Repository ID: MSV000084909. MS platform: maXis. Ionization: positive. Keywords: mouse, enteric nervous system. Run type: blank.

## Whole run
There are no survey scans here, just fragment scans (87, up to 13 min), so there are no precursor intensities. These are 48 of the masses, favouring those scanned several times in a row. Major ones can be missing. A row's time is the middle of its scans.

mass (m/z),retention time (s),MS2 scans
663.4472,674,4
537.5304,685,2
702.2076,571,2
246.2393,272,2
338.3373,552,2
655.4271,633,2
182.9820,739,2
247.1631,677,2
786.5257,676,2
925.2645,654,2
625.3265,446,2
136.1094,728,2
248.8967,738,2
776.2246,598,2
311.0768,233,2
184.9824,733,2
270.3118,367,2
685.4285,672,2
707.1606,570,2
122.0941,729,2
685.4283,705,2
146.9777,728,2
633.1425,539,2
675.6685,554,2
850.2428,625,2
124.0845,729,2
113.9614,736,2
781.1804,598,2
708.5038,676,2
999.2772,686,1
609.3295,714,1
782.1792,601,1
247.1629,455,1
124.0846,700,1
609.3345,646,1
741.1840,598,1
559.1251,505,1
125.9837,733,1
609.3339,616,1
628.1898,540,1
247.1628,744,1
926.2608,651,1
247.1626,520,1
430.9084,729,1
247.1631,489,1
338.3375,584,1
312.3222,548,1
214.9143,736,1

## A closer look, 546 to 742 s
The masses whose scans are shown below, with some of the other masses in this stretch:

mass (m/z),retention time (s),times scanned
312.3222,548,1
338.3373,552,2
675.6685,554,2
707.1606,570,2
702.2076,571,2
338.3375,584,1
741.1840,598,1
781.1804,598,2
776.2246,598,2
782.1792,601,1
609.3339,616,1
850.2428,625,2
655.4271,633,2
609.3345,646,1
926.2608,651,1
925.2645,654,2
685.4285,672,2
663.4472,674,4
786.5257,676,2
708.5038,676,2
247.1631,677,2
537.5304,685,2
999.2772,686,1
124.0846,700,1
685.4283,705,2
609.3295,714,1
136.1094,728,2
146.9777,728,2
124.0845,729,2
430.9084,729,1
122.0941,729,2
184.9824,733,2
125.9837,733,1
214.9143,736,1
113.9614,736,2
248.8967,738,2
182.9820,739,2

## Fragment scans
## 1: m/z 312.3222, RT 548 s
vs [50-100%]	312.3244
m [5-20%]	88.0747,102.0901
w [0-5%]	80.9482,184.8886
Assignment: Best ion formula, uncertain: C20H42NO+.
Assigned peaks:
312.3244: C20H42NO+ precursor
102.0901: C5H12NO+
88.0747: C4H10NO+

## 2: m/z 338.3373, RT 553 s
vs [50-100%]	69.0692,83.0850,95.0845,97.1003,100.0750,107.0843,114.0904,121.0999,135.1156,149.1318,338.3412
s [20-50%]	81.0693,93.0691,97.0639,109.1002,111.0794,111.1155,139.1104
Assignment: C22H44NO+; most likely C22H43NO as [M+H]+. No structure assigned.
Assigned peaks:
338.3412: C22H44NO+ precursor
149.1318: C11H17+
139.1104: C9H15O+ (C13H29N lost)
135.1156: C10H15+
121.0999: C9H13+
114.0904: C6H12NO+
111.1155: C8H15+
111.0794: C7H11O+
109.1002: C8H13+
107.0843: C8H11+
100.0750: C5H10NO+
97.1003: C7H13+
97.0639: C6H9O+
95.0845: C7H11+
93.0691: C7H9+
83.0850: C6H11+
81.0693: C6H9+
69.0692: C5H9+

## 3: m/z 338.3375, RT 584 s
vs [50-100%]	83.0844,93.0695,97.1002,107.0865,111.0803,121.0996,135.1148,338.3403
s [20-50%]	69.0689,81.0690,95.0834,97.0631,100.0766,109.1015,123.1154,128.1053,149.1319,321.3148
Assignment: C22H44NO+; most likely C22H43NO as [M+H]+. No structure assigned.
Assigned peaks:
338.3403: C22H44NO+ precursor
321.3148: C22H41O+ (NH3 lost)
149.1319: C11H17+
135.1148: C10H15+
128.1053: C7H14NO+
123.1154: C9H15+
121.0996: C9H13+
111.0803: C7H11O+
109.1015: C8H13+
107.0865: C8H11+
100.0766: C5H10NO+
97.1002: C7H13+
97.0631: C6H9O+
95.0834: C7H11+
93.0695: C7H9+
83.0844: C6H11+
81.0690: C6H9+
69.0689: C5H9+

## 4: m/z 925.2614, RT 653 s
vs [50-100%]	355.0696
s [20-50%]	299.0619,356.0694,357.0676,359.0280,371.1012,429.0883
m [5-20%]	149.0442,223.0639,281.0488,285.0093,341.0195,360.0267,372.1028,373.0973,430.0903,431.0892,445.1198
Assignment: Reads as siloxane background ion.

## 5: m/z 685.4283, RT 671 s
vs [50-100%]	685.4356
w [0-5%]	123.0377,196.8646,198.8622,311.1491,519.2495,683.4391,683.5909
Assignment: Best ion formula, uncertain: C42H63NaO4P+. Another ion of the same compound would help confirm this.

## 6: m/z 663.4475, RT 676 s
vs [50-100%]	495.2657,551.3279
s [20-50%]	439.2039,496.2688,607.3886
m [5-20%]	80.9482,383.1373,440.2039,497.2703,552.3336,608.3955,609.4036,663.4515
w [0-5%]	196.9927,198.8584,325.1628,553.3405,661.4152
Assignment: [M+H]+ of C42H63O4P; best candidate, uncertain: Tris(2,4-di-tert-butylphenyl)phosphate, CC(C)(C)c1ccc(OP(=O)(Oc2ccc(C(C)(C)C)cc2C(C)(C)C)Oc2ccc(C(C)(C)C)cc2C(C)(C)C)c(C(C)(C)C)c1. This scan alone may not settle the call.
Chance of each structure for C42H63O4P [M+H]+:
51% Tris(2,4-di-tert-butylphenyl)phosphate, CC(C)(C)c1ccc(OP(=O)(Oc2ccc(C(C)(C)C)cc2C(C)(C)C)Oc2ccc(C(C)(C)C)cc2C(C)(C)C)c(C(C)(C)C)c1
3% tris(3,5-ditert-butylphenyl) phosphate, CC(C)(C)c1cc(OP(=O)(Oc2cc(C(C)(C)C)cc(C(C)(C)C)c2)Oc2cc(C(C)(C)C)cc(C(C)(C)C)c2)cc(C(C)(C)C)c1
46% something else
Assigned peaks:
663.4515: C42H64O4P+ precursor
609.4036: C38H58O4P+ (C4H6 lost)
607.3886: C38H56O4P+ (C4H8 lost)
553.3405: C34H50O4P+ (C8H14 lost)
551.3279: C34H48O4P+ (C8H16 lost)
495.2657: C30H40O4P+ (C12H24 lost)
439.2039: C26H32O4P+
383.1373: C22H24O4P+

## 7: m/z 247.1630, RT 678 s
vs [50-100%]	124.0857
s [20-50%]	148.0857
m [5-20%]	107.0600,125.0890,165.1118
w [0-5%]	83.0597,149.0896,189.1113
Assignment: Best ion formula, uncertain: C12H19N6+.
Assigned peaks:
165.1118: C8H13N4+ (C4H6N2 lost)
148.0857: C8H10N3+ (C4H9N3 lost)
124.0857: C6H10N3+ (C6H9N3 lost)
107.0600: C6H7N2+ (C6H12N4 lost)

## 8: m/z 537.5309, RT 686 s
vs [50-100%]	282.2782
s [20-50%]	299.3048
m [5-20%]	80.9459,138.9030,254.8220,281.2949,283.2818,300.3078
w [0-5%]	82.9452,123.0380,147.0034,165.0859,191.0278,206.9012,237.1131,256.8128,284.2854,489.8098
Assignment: [M+H]+ of C34H68N2O2; a weak lead is N-[2-(hexadecanoylamino)ethyl]hexadecanamide, CCCCCCCCCCCCCCCC(=O)NCCNC(=O)CCCCCCCCCCCCCCC or something close to it. This scan alone may not settle the call.
Assigned peaks:
299.3048: C18H39N2O+
282.2782: C18H36NO+
281.2949: C18H37N2+

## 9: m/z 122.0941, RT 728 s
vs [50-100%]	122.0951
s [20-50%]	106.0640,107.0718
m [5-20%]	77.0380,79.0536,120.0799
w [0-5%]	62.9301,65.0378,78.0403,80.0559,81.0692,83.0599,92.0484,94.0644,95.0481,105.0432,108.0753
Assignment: C8H12N+; most likely C8H11N as [M+H]+. No structure assigned.
Chance of each structure for C8H11N [M+H]+:
21% 2,4,6-Trimethylpyridine, Cc1cc(C)nc(C)c1
4% 3,5-Xylidine, Cc1cc(C)cc(N)c1
3% 2,3-Xylidine, Cc1cccc(N)c1C
3% 2,4-Dimethylaniline, Cc1ccc(N)c(C)c1
69% something else
Assigned peaks:
122.0951: C8H12N+ precursor
106.0640: C7H8N+ (CH4 lost)
94.0644: C6H8N+ (C2H4 lost)
92.0484: C6H6N+ (C2H6 lost)
81.0692: C6H9+ (C2H3N lost)
79.0536: C6H7+ (C2H5N lost)
77.0380: C6H5+ (C2H7N lost)

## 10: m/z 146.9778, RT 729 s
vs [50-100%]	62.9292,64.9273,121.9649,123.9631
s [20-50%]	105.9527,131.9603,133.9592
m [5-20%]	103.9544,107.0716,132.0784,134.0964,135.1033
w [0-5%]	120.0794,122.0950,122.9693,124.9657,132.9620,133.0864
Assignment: Reads as inorganic or metal-containing ion.

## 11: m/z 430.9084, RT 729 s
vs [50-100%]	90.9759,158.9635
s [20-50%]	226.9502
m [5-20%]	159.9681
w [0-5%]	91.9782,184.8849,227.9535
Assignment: Reads as inorganic or metal-containing ion.

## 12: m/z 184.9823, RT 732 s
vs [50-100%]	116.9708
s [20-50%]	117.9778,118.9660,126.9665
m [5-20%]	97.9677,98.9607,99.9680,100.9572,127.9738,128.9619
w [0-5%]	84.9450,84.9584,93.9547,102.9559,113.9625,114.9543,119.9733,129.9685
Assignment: Reads as inorganic or metal-containing ion.

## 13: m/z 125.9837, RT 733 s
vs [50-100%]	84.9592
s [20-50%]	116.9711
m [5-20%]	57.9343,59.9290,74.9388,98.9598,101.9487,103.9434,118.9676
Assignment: Reads as inorganic or metal-containing ion.

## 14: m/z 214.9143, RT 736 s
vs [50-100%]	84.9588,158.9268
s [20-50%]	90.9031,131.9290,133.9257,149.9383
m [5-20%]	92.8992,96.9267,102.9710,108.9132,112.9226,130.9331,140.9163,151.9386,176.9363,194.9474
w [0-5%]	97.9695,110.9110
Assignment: Reads as inorganic or metal-containing ion.

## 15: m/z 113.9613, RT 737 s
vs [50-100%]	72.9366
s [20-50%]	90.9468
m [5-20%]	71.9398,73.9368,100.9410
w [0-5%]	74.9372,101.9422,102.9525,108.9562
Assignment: Reads as inorganic or metal-containing ion.

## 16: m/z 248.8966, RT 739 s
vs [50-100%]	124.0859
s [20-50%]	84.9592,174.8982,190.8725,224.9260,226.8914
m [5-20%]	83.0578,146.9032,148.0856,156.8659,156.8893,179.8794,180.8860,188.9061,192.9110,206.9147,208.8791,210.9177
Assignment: Reads as inorganic or metal-containing ion.

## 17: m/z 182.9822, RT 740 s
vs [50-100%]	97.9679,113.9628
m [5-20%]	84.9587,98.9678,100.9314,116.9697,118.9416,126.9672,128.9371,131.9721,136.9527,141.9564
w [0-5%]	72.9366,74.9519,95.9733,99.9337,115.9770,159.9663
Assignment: Reads as inorganic or metal-containing ion.

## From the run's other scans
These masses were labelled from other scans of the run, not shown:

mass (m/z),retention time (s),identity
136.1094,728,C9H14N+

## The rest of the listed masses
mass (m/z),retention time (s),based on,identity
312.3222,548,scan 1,tentatively C20H42NO+
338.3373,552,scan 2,probably C22H43NO [M+H]+
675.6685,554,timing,probably [2M+H]+ of the molecule that gives 338.3373 (C22H43NO)
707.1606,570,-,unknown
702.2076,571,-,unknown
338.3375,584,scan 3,probably C22H43NO [M+H]+
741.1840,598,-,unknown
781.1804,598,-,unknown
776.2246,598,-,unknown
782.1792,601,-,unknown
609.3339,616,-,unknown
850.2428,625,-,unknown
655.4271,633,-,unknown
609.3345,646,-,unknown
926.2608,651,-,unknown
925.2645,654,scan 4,probably a siloxane background ion
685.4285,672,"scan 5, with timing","probably [M+Na]+ of the molecule that gives 663.4472 (tentatively Tris(2,4-di-tert-butylphenyl)phosphate), usually a lab contaminant"
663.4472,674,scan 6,"tentatively Tris(2,4-di-tert-butylphenyl)phosphate, C42H63O4P [M+H]+, usually a lab contaminant"
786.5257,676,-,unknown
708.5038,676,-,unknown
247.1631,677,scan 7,tentatively C12H19N6+
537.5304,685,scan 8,"tentatively N-[2-(hexadecanoylamino)ethyl]hexadecanamide or an isomer, C34H68N2O2 [M+H]+, usually a lab contaminant"
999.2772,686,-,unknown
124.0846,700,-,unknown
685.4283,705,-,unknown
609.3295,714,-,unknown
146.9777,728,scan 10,probably an inorganic or metal-containing ion
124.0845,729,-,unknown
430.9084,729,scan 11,probably an inorganic or metal-containing ion
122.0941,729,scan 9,probably C8H11N [M+H]+
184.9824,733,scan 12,probably an inorganic or metal-containing ion
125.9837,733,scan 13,probably an inorganic or metal-containing ion
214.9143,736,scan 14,probably an inorganic or metal-containing ion
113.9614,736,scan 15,probably an inorganic or metal-containing ion
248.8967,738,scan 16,probably an inorganic or metal-containing ion
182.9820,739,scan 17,probably an inorganic or metal-containing ion

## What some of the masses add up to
- At 552 s, 2 masses probably come from one molecule, C22H43NO: 338.3373 [M+H]+ and 675.6685 [2M+H]+.
- At 674 s, 2 masses probably come from one molecule, tentatively Tris(2,4-di-tert-butylphenyl)phosphate (C42H63O4P), usually a lab contaminant: 663.4472 [M+H]+ and 685.4285 [M+Na]+.